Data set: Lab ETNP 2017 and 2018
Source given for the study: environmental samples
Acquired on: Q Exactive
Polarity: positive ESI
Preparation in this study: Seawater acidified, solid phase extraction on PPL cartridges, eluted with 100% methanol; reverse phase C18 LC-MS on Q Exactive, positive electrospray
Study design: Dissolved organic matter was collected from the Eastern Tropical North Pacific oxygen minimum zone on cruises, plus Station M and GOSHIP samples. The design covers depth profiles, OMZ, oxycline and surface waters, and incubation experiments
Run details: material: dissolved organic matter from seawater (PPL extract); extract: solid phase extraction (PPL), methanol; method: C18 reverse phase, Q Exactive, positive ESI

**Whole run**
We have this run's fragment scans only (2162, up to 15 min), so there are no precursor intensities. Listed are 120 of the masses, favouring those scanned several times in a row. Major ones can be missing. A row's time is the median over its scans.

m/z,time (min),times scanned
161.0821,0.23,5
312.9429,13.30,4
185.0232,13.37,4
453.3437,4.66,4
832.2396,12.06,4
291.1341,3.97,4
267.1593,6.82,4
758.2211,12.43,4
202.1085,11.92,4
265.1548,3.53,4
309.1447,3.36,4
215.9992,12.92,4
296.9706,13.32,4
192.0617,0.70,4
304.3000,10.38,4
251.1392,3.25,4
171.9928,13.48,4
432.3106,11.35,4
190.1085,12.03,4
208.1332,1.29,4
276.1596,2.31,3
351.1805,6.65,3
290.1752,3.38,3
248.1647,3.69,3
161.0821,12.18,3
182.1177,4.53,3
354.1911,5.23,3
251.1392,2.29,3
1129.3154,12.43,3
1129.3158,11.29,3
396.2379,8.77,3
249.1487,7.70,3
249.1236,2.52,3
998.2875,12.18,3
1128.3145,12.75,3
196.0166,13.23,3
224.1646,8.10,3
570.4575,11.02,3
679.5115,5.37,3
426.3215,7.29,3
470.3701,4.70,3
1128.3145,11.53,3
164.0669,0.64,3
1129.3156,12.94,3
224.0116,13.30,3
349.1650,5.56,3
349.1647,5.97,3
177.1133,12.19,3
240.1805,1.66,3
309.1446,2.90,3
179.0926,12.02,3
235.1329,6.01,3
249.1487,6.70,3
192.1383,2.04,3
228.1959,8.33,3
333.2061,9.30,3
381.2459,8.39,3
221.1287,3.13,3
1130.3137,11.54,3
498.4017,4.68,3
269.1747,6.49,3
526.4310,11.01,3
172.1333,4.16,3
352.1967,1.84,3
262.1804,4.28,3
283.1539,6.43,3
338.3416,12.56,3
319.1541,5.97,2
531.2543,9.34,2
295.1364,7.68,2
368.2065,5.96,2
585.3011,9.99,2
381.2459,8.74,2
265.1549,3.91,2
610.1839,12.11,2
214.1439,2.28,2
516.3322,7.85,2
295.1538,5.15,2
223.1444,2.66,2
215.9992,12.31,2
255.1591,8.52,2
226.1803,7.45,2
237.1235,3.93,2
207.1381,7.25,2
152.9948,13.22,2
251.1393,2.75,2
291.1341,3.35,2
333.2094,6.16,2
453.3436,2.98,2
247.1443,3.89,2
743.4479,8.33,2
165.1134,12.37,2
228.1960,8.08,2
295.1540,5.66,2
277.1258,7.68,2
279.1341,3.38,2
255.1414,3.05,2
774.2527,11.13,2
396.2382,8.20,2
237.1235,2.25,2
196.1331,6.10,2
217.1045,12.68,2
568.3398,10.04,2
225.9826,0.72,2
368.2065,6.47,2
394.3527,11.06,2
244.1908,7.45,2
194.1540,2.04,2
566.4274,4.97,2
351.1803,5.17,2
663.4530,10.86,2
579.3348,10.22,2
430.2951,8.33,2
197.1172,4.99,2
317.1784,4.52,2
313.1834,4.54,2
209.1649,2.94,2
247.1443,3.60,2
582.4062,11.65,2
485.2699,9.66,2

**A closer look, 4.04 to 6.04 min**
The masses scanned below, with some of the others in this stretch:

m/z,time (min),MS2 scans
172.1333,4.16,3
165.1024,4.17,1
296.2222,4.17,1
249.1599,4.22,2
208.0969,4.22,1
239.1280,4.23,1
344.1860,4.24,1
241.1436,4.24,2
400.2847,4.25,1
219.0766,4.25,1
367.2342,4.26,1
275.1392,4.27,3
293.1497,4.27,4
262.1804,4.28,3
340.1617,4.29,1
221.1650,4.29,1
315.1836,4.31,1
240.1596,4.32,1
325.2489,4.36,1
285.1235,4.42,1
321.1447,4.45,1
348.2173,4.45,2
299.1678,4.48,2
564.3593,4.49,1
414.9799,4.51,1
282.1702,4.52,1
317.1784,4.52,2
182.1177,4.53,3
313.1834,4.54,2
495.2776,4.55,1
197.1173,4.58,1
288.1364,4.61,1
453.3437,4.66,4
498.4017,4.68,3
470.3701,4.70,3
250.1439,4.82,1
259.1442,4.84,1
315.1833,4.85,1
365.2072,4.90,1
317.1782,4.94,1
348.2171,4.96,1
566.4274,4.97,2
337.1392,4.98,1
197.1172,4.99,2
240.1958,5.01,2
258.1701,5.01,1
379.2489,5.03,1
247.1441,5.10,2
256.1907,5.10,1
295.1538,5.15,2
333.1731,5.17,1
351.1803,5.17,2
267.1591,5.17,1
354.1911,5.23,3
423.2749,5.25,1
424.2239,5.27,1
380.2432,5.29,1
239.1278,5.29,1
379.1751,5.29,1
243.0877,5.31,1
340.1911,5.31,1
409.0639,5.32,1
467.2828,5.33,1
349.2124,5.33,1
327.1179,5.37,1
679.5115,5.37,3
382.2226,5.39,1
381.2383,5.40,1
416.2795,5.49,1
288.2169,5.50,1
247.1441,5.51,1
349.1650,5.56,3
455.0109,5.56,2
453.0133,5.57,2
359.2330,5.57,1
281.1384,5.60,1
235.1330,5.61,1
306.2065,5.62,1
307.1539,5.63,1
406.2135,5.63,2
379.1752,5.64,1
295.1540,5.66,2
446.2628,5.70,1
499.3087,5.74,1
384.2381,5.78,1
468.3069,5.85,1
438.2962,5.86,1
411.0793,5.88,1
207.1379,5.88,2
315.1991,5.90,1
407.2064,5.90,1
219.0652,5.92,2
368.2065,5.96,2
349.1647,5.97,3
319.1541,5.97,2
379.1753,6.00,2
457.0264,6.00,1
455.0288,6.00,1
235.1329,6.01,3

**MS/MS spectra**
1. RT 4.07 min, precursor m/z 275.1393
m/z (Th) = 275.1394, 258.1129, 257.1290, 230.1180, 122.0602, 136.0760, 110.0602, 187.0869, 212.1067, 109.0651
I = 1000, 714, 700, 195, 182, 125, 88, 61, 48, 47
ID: Ion formula C15H19N2O3+; adduct and structure open. Estimated probability 0.99.
Peak formulas, by exact mass: 275.1394 C15H19N2O3+ (precursor); 258.1129 C15H16NO3+ (NH3 lost); 257.1290 C15H17N2O2+ (H2O lost); 230.1180 C14H16NO2+ (CH3NO lost); 212.1067 C14H14NO+ (CH5NO2 lost); 187.0869 C11H11N2O+ (C4H8O2 lost); 136.0760 C8H10NO+; 122.0602 C7H8NO+; 110.0602 C6H8NO+; 109.0651 C7H9O+

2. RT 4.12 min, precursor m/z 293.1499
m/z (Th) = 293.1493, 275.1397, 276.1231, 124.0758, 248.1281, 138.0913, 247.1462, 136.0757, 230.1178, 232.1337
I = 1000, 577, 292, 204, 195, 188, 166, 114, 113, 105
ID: Ion formula C15H21N2O4+; adduct and structure open. Estimated probability 0.97.
Peak formulas, by exact mass: 293.1493 C15H21N2O4+ (precursor); 276.1231 C15H18NO4+ (NH3 lost); 275.1397 C15H19N2O3+ (H2O lost); 248.1281 C14H18NO3+ (CH3NO lost); 232.1337 C14H18NO2+ (CH3NO2 lost); 230.1178 C14H16NO2+ (CH5NO2 lost); 138.0913 C8H12NO+; 136.0757 C8H10NO+; 124.0758 C7H10NO+

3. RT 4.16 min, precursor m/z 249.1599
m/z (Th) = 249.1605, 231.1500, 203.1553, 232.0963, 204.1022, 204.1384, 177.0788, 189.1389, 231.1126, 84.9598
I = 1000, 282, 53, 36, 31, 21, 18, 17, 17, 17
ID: Ion formula C14H21N2O2+; adduct and structure open. Estimated probability 0.99.
Peak formulas, by exact mass: 249.1605 C14H21N2O2+ (precursor); 231.1500 C14H19N2O+ (H2O lost); 204.1384 C13H18NO+ (CH3NO lost); 204.1022 C12H14NO2+ (C2H7N lost); 203.1553 C13H19N2+ (CH2O2 lost); 189.1389 C12H17N2+ (C2H4O2 lost)

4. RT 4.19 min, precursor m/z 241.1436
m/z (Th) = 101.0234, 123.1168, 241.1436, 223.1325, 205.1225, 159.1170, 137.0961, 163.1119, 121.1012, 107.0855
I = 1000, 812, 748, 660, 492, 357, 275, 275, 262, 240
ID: Ion C13H21O4+, likely [M+H]+ of C13H20O4; structure open. Estimated probability 0.91.
Peak formulas, by exact mass: 241.1436 C13H21O4+ (precursor); 223.1325 C13H19O3+ (H2O lost); 205.1225 C13H17O2+ (2 H2O lost); 163.1119 C11H15O+ (C2H6O3 lost); 159.1170 C12H15+; 137.0961 C9H13O+; 123.1168 C9H15+; 121.1012 C9H13+; 107.0855 C8H11+; 101.0234 C4H5O3+

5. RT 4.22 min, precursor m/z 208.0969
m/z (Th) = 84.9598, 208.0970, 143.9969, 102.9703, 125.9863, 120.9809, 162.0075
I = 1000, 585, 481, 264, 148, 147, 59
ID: Reads as calcium adduct ion (CaC5H18N3O3+). Estimated probability 0.67.

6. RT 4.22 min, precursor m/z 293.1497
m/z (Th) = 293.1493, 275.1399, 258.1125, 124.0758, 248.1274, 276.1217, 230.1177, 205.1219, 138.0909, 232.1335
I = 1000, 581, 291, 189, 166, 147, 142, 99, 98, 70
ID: Ion formula C15H21N2O4+; adduct and structure open. Estimated probability 0.99.
Peak formulas, by exact mass: 293.1493 C15H21N2O4+ (precursor); 275.1399 C15H19N2O3+ (H2O lost); 258.1125 C15H16NO3+ (H2O + NH3 lost); 248.1274 C14H18NO3+ (CH3NO lost); 232.1335 C14H18NO2+ (CH3NO2 lost); 230.1177 C14H16NO2+ (CH5NO2 lost); 205.1219 C13H17O2+ (C2H4N2O2 lost); 138.0909 C8H12NO+; 124.0758 C7H10NO+
Ranked candidates for C15H20N2O4 [M+H]+: Bripiodionen, CC(C)C1OC(=C2C(=O)C(CC(N)=O)N=C2O)C=CC1C: 0.18; Epiderstatin, CC1CC(C)C(O)=NC1=CC(=O)CC1CC(=O)N=C(O)C1: 0.12; CC1CC(C)C(O)=C(C(=N)CC2CC(=O)NC(=O)C2)C1=O: 0.03; something else: 0.67

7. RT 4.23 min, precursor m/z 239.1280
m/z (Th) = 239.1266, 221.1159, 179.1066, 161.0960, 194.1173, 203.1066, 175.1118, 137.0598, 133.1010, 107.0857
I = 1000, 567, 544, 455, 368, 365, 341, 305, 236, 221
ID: Ion formula C13H19O4+; adduct and structure open. Estimated probability 1.00.
Peak formulas, by exact mass: 239.1266 C13H19O4+ (precursor); 203.1066 C13H15O2+ (2 H2O lost); 179.1066 C11H15O2+ (C2H4O2 lost); 175.1118 C12H15O+ (CH2O2 + H2O lost); 161.0960 C11H13O+ (C2H6O3 lost); 137.0598 C8H9O2+; 133.1010 C10H13+; 107.0857 C8H11+

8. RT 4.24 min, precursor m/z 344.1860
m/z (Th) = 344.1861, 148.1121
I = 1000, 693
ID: Best ion formula, uncertain: C20H26NO4+. Estimated probability 0.83.
Peak formulas, by exact mass: 344.1861 C20H26NO4+ (precursor); 148.1121 C10H14N+

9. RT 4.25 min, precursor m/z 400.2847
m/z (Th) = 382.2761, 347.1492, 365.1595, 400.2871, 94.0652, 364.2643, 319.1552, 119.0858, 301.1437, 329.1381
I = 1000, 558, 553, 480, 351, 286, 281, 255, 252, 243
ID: Best ion formula, uncertain: C25H38NO3+.

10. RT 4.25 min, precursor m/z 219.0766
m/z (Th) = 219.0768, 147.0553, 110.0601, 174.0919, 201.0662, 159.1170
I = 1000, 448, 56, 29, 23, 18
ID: Ion C11H11N2O3+, likely [M+H]+ of C11H10N2O3; structure open. Estimated probability 0.78.
Peak formulas, by exact mass: 219.0768 C11H11N2O3+ (precursor); 201.0662 C11H9N2O2+ (H2O lost); 147.0553 C8H7N2O+ (C3H4O2 lost); 110.0601 C6H8NO+

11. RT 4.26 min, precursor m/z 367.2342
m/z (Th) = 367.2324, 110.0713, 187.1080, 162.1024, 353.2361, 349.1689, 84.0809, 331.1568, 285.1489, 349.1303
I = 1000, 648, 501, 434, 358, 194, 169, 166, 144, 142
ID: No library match. Formula candidates: C18H31N4O4+ 0.14. Small ions: 162.1024 C9H12N3+, 110.0713 C5H8N3+, 84.0809 C5H10N+.

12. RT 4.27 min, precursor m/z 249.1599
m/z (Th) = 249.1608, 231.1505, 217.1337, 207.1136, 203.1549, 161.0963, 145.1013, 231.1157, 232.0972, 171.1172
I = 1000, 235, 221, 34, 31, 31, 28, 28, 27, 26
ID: Best ion formula, uncertain: C14H21N2O2+. Estimated probability 0.79.
Peak formulas, by exact mass: 249.1608 C14H21N2O2+ (precursor); 217.1337 C13H17N2O+ (CH4O lost); 207.1136 C11H15N2O2+ (C3H6 lost); 203.1549 C13H19N2+ (CH2O2 lost); 171.1172 C13H15+ (CH6N2O2 lost); 161.0963 C11H13O+ (C3H8N2O lost); 145.1013 C11H13+

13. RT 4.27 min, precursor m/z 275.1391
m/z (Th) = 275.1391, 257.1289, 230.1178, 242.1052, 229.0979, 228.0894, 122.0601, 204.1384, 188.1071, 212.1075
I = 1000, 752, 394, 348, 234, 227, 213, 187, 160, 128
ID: Ion formula C15H19N2O3+; adduct and structure open. Estimated probability 0.99.
Peak formulas, by exact mass: 275.1391 C15H19N2O3+ (precursor); 257.1289 C15H17N2O2+ (H2O lost); 242.1052 C14H14N2O2+•; 230.1178 C14H16NO2+ (CH3NO lost); 229.0979 C13H13N2O2+ (C2H6O lost); 228.0894 C13H12N2O2+•; 212.1075 C14H14NO+ (CH5NO2 lost); 204.1384 C13H18NO+ (C2HNO2 lost); 188.1071 C12H14NO+ (C3H5NO2 lost); 122.0601 C7H8NO+

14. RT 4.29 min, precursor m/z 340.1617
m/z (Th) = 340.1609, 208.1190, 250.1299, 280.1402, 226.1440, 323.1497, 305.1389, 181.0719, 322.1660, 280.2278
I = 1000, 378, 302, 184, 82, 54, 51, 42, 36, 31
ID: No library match. Formula: undetermined. Precursor loses C2H4O2 to 280.1402, C5H8O4 to 208.1190.

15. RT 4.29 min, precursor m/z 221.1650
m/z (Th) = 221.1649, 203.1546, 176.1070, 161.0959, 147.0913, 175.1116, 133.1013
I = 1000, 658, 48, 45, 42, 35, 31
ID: Ion C13H21N2O+, likely [M+H]+ of C13H20N2O; structure open. Estimated probability 0.95.
Peak formulas, by exact mass: 221.1649 C13H21N2O+ (precursor); 203.1546 C13H19N2+ (H2O lost); 176.1070 C11H14NO+ (C2H7N lost); 175.1116 C12H15O+ (CH6N2 lost); 161.0959 C11H13O+ (C2H8N2 lost); 147.0913 C9H11N2+ (C4H10O lost); 133.1013 C10H13+ (C3H8N2O lost)

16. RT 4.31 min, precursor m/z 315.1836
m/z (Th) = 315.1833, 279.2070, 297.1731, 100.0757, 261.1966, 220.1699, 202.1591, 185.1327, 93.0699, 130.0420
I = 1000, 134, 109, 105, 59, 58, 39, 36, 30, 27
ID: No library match. Formula candidates: C16H28ClN2O2+ 0.20. Precursor loses H2O to 297.1731, HCl to 279.2070. Small ions: 100.0757 C5H10NO+, 93.0699 C7H9+.

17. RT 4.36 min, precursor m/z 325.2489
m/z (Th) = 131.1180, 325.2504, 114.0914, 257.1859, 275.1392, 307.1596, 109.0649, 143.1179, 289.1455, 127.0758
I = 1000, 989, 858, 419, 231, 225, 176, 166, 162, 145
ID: Ion formula C18H33N2O3+; adduct and structure open. Estimated probability 0.94.
Peak formulas, by exact mass: 325.2504 C18H33N2O3+ (precursor); 257.1859 C13H25N2O3+ (C5H8 lost); 143.1179 C7H15N2O+; 131.1180 C6H15N2O+; 127.0758 C7H11O2+; 114.0914 C6H12NO+; 109.0649 C7H9O+

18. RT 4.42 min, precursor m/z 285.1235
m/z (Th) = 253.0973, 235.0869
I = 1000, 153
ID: Ion C16H17N2O3+, likely [M+H]+ of C16H16N2O3; structure open. Estimated probability 0.97.
Peak formulas, by exact mass: 253.0973 C15H13N2O2+ (CH4O lost); 235.0869 C15H11N2O+

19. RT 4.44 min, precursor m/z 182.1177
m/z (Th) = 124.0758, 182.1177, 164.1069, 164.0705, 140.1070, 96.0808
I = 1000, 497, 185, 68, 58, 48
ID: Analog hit: pantothenic acid | CC(C)(CO)C(O)C(=O)NCCC(=O)O | [M+H-2H2O]+ | delta -1.9793 | +CH2 -O. That gives C10H16NO2+. The formula is firmer than the structure.
Peak formulas, by exact mass: 182.1177 C10H16NO2+ (precursor); 164.1069 C10H14NO+ (H2O lost); 140.1070 C8H14NO+ (C2H2O lost); 124.0758 C7H10NO+ (C3H6O lost); 96.0808 C6H10N+ (C4H6O2 lost)

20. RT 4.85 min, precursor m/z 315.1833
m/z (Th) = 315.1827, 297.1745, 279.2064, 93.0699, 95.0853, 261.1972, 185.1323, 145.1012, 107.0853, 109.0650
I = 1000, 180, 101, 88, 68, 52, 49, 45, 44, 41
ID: Best ion formula, uncertain: C16H28ClN2O2+. Estimated probability 0.58.
Peak formulas, by exact mass: 315.1827 C16H28ClN2O2+ (precursor); 279.2064 C16H27N2O2+ (HCl lost); 261.1972 C16H25N2O+; 185.1323 C14H17+; 145.1012 C11H13+; 109.0650 C7H9O+; 107.0853 C8H11+; 95.0853 C7H11+; 93.0699 C7H9+

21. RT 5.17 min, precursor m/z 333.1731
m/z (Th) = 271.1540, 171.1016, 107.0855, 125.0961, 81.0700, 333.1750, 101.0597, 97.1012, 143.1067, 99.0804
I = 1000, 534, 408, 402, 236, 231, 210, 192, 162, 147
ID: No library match. Formula candidates: C16H29O5S+ 0.33. Small ions: 171.1016 C9H15O3+, 143.1067 C8H15O2+, 125.0961 C8H13O+, 107.0855 C8H11+, 101.0597 C5H9O2+, 99.0804 C6H11O+, 97.1012 C7H13+, 81.0700 C6H9+.

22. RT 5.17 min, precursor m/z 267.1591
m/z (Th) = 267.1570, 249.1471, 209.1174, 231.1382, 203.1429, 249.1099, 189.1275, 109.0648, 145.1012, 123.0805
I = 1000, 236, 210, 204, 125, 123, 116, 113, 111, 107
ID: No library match. Formula: undetermined. Precursor loses 2 H2O to 231.1382, CH2O2 + H2O to 203.1429. Small ions: 145.1012 C11H13+, 123.0805 C8H11O+, 109.0648 C7H9O+.

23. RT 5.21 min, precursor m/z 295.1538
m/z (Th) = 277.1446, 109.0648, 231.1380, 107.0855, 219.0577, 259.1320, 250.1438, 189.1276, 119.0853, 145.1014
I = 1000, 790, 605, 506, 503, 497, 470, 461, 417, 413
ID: Ion C16H23O5+, likely [M+H]+ of C16H22O5; structure open. Estimated probability 0.81.
Peak formulas, by exact mass: 231.1380 C15H19O2+ (CH2O2 + H2O lost); 189.1276 C13H17O+; 145.1014 C11H13+; 119.0853 C9H11+; 109.0648 C7H9O+; 107.0855 C8H11+
Ranked candidates for C16H22O5 [M+H]+: CC1=C(C=O)OC2OC3(C)CCC4C(C)CCC1C24OO3: 0.12; CC=C1C(=O)OC2OC3(C)CCC4C(C)CCC1C24OO3: 0.03; something else: 0.85

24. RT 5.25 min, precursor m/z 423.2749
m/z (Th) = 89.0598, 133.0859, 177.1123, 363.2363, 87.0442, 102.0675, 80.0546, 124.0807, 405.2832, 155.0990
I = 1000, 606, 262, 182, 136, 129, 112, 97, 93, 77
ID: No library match. Formula candidates: C24H39O6+ 0.15. Small ions: 133.0859 C6H13O3+, 89.0598 C4H9O2+, 87.0442 C4H7O2+.

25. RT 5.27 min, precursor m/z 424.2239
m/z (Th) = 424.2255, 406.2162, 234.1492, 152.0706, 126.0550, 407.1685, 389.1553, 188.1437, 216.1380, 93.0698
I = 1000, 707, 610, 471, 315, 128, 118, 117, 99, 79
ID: Ion C23H35ClNO4+, likely [M+H]+ of C23H34ClNO4; structure open. A better scan would help confirm this. Estimated probability 0.80.
Peak formulas, by exact mass: 424.2255 C23H35ClNO4+ (precursor); 234.1492 C14H20NO2+; 216.1380 C14H18NO+; 188.1437 C13H18N+; 152.0706 C8H10NO2+; 126.0550 C6H8NO2+; 93.0698 C7H9+

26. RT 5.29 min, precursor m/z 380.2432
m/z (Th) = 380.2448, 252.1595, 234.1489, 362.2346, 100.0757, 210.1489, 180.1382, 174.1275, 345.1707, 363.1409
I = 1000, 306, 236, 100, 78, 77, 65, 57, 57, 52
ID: Ion C21H34NO5+, likely [M+H]+ of C21H33NO5; structure open. Estimated probability 0.75.
Peak formulas, by exact mass: 380.2448 C21H34NO5+ (precursor); 252.1595 C14H22NO3+; 234.1489 C14H20NO2+; 210.1489 C12H20NO2+; 180.1382 C11H18NO+; 174.1275 C12H16N+; 100.0757 C5H10NO+

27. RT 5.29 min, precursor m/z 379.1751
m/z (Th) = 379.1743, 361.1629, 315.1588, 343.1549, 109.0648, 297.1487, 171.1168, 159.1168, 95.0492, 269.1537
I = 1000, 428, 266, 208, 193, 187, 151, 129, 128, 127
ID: Ion C20H27O7+, likely [M+H]+ of C20H26O7; structure open. Estimated probability 0.93.
Peak formulas, by exact mass: 379.1743 C20H27O7+ (precursor); 343.1549 C20H23O5+ (2 H2O lost); 315.1588 C19H23O4+ (CH2O2 + H2O lost); 297.1487 C19H21O3+; 269.1537 C18H21O2+; 171.1168 C13H15+; 159.1168 C12H15+; 109.0648 C7H9O+; 95.0492 C6H7O+
Ranked candidates for C20H26O7 [M+H]+: Chaparrinone, CC1=CC(=O)C(O)C2(C)C1CC1OC(=O)CC3C(C)C(O)C4(O)OCC13C42: 0.17; CC1CC(C)(O)C(=O)C2CC3C(O)C4(C)OC25C(C(=O)OC35CC4C)C1=O: 0.04; something else: 0.79

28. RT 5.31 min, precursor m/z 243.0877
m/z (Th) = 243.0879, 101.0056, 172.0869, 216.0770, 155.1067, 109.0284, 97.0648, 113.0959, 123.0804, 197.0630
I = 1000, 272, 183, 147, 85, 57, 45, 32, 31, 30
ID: Ion formula C12H11N4O2+; adduct and structure open.

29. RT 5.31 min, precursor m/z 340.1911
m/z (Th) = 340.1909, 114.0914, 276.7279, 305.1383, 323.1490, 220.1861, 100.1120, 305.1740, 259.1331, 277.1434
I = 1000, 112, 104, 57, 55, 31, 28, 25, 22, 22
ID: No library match. Formula: undetermined. Small ions: 114.0914 C6H12NO+, 100.1120 C6H14N+.

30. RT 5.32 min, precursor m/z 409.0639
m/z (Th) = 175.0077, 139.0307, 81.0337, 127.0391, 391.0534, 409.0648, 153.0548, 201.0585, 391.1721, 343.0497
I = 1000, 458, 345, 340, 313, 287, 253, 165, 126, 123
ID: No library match. Formula: undetermined. Precursor loses H2O to 391.0534. Small ions: 153.0548 C8H9O3+, 127.0391 C6H7O3+, 81.0337 C5H5O+.

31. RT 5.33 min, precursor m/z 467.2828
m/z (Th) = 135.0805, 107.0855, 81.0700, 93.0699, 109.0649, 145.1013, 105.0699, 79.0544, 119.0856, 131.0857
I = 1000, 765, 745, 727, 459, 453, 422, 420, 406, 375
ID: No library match. Formula candidates: C26H43O5S+ 0.55. Assuming C26H43O5S+: assigned product ions: 145.1013 C11H13+, 135.0805 C9H11O+, 131.0857 C10H11+, 119.0856 C9H11+, 109.0649 C7H9O+, 107.0855 C8H11+, 105.0699 C8H9+, 93.0699 C7H9+, 81.0700 C6H9+, 79.0544 C6H7+.

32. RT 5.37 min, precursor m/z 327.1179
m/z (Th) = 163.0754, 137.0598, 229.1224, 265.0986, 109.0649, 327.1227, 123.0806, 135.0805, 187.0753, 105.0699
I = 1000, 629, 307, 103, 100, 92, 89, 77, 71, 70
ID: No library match. Formula candidates: C17H24ClO2S+ 0.33. Small ions: 137.0598 C8H9O2+, 135.0805 C9H11O+, 123.0806 C8H11O+, 109.0649 C7H9O+, 105.0699 C8H9+.

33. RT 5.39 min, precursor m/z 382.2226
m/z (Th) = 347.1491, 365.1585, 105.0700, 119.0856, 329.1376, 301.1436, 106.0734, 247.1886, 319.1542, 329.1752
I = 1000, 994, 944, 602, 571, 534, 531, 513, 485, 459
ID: Ion C20H32NO6+, likely [M+NH4]+ of C20H28O6; structure open. Estimated probability 0.76.
Peak formulas, by exact mass: 329.1752 C20H25O4+ (2 H2O + NH3 lost); 319.1542 C18H23O5+; 301.1436 C18H21O4+; 119.0856 C9H11+; 105.0700 C8H9+

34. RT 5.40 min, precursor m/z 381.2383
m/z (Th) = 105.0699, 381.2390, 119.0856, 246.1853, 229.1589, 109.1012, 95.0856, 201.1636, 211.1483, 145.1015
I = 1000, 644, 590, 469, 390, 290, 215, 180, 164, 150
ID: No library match. Formula candidates: C20H33N2O5+ 0.60. Top candidate: [M+H]+ of C20H32N2O5. Assuming C20H33N2O5+: peaks explained: 246.1853 C16H24NO+, 229.1589 C16H21O+, 201.1636 C15H21+, 145.1015 C11H13+, 119.0856 C9H11+, 109.1012 C8H13+, 105.0699 C8H9+, 95.0856 C7H11+.

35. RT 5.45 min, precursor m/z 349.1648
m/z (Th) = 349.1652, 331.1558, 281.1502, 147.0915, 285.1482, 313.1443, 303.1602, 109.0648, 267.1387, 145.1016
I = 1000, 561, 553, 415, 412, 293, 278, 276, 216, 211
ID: Ion C19H25O6+, likely [M+H]+ of C19H24O6; structure open. Estimated probability 0.84.
Peak formulas, by exact mass: 349.1652 C19H25O6+ (precursor); 313.1443 C19H21O4+ (2 H2O lost); 303.1602 C18H23O4+ (CH2O2 lost); 285.1482 C18H21O3+ (CH2O2 + H2O lost); 267.1387 C18H19O2+; 145.1016 C11H13+; 109.0648 C7H9O+
Ranked candidates for C19H24O6 [M+H]+: Abybetaomicin H, CC1CC(C)C(=O)C2=C3OC4C(C)CC3(OC2=O)C(CCC1=O)C4O: 0.05; Abyssomicin I, CC1CCC(=O)C2=C3OC4(C)C(C)CC3(OC2=O)C(C=CC1O)C4O: 0.05; Eurycomalactone, CC1=CC(=O)C(O)C2(C)C1CC(=O)C1(C)C3C(=O)OC(C3C)C(O)C12: 0.05; something else: 0.85

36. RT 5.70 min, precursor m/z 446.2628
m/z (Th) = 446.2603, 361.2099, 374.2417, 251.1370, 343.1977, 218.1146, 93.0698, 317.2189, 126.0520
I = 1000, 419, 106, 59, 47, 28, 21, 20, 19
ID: Best ion formula, uncertain: C22H37N3NaO5+. Estimated probability 0.65.
Peak formulas, by exact mass: 446.2603 C22H37N3NaO5+ (precursor); 374.2417 C19H33N3NaO3+ (C3H4O2 lost); 361.2099 C18H30N2NaO4+ (C4H7NO lost); 251.1370 C11H20N2NaO3+; 126.0520 C4H9NNaO2+; 93.0698 C7H9+

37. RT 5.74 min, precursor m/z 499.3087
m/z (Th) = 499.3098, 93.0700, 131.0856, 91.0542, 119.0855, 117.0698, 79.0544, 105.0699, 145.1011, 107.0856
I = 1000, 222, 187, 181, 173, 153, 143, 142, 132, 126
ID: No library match. Formula candidates: C27H47O6S+ 0.86. Assuming C27H47O6S+: peaks explained: 145.1011 C11H13+, 131.0856 C10H11+, 119.0855 C9H11+, 117.0698 C9H9+, 107.0856 C8H11+, 105.0699 C8H9+, 93.0700 C7H9+, 91.0542 C7H7+, 79.0544 C6H7+.

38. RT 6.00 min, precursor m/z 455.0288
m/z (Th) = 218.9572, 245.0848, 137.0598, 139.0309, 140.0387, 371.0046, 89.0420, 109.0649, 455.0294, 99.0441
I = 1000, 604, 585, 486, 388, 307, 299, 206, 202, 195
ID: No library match. Formula: undetermined. Small ions: 137.0598 C8H9O2+, 109.0649 C7H9O+, 99.0441 C5H7O2+.

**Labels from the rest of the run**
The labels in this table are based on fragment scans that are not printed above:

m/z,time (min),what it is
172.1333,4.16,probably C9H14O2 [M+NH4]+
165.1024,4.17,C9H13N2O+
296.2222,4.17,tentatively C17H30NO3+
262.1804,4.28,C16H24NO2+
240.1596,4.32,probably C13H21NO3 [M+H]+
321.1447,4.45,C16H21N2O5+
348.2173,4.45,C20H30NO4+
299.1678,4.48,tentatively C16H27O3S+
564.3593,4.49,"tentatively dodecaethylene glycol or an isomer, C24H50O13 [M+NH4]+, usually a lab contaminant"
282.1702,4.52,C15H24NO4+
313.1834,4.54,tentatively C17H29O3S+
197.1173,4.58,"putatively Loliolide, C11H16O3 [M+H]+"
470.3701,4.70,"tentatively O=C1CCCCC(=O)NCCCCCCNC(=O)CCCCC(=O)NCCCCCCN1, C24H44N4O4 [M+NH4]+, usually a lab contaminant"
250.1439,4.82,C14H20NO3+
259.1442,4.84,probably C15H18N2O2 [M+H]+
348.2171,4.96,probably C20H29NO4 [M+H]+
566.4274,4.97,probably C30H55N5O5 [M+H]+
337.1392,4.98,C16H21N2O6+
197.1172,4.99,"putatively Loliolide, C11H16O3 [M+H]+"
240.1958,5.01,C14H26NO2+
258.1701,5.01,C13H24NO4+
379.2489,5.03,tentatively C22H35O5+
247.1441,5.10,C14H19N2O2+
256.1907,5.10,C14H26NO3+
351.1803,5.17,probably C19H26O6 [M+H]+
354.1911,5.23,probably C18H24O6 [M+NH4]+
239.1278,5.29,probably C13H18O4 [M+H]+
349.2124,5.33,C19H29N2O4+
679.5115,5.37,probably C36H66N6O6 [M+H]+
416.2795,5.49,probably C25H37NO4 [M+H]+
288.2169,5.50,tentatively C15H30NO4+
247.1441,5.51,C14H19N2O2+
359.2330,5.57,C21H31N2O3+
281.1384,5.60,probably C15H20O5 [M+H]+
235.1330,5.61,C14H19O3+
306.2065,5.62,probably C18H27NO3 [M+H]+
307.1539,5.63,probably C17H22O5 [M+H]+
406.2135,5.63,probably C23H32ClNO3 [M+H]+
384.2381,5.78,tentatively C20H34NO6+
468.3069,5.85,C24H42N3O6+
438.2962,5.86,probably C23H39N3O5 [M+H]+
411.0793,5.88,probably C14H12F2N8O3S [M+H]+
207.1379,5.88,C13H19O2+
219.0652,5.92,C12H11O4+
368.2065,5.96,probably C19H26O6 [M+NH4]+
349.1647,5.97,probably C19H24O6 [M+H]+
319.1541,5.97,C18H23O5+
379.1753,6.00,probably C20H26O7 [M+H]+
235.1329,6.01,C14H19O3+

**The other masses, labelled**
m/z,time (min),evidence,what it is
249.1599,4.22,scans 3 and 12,C14H21N2O2+
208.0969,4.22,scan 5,probably a calcium adduct ion
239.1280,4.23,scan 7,C13H19O4+
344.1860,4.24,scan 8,tentatively C20H26NO4+
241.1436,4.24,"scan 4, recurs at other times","probably C13H20O4 [M+H]+ (perhaps background, or a peak's tail)"
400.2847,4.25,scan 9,tentatively C25H38NO3+
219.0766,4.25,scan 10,probably C11H10N2O3 [M+H]+
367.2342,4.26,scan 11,unassigned
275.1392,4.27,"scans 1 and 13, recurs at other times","C15H19N2O3+ (perhaps background, or a peak's tail)"
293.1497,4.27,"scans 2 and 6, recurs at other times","C15H21N2O4+ (perhaps background, or a peak's tail)"
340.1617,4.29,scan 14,unassigned
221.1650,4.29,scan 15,probably C13H20N2O [M+H]+
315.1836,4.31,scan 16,unassigned
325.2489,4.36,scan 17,C18H33N2O3+
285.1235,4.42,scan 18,probably C16H16N2O3 [M+H]+
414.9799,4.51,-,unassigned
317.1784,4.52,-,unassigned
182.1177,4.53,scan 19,C10H16NO2+
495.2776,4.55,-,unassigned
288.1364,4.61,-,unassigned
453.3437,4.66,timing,"probably [M+H]+ of the molecule that gives 470.3701 (tentatively O=C1CCCCC(=O)NCCCCCCNC(=O)CCCCC(=O)NCCCCCCN1), usually a lab contaminant"
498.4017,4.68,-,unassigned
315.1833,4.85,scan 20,tentatively C16H28ClN2O2+
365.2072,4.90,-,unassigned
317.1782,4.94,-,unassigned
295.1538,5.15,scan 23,probably C16H22O5 [M+H]+
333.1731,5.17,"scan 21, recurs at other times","unassigned (perhaps background, or a peak's tail)"
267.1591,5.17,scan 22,unassigned
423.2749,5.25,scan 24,unassigned
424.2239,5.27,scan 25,probably C23H34ClNO4 [M+H]+
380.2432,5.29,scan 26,probably C21H33NO5 [M+H]+
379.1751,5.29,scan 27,probably C20H26O7 [M+H]+
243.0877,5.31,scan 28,probably C12H11N4O2+
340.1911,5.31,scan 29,unassigned
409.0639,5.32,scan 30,unassigned
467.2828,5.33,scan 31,unassigned
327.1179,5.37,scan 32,unassigned
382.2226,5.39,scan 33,probably C20H28O6 [M+NH4]+
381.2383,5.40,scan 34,unassigned
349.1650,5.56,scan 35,probably C19H24O6 [M+H]+
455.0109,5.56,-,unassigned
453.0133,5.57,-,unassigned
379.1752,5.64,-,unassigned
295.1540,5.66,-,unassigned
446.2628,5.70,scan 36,tentatively C22H37N3NaO5+
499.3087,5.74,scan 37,unassigned
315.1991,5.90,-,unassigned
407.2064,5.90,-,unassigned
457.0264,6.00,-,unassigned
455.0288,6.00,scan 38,unassigned

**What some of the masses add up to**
- At 4.70 min, 2 masses probably come from one molecule, tentatively O=C1CCCCC(=O)NCCCCCCNC(=O)CCCCC(=O)NCCCCCCN1 (C24H44N4O4), usually a lab contaminant: 470.3701 [M+NH4]+ and 453.3437 [M+H]+.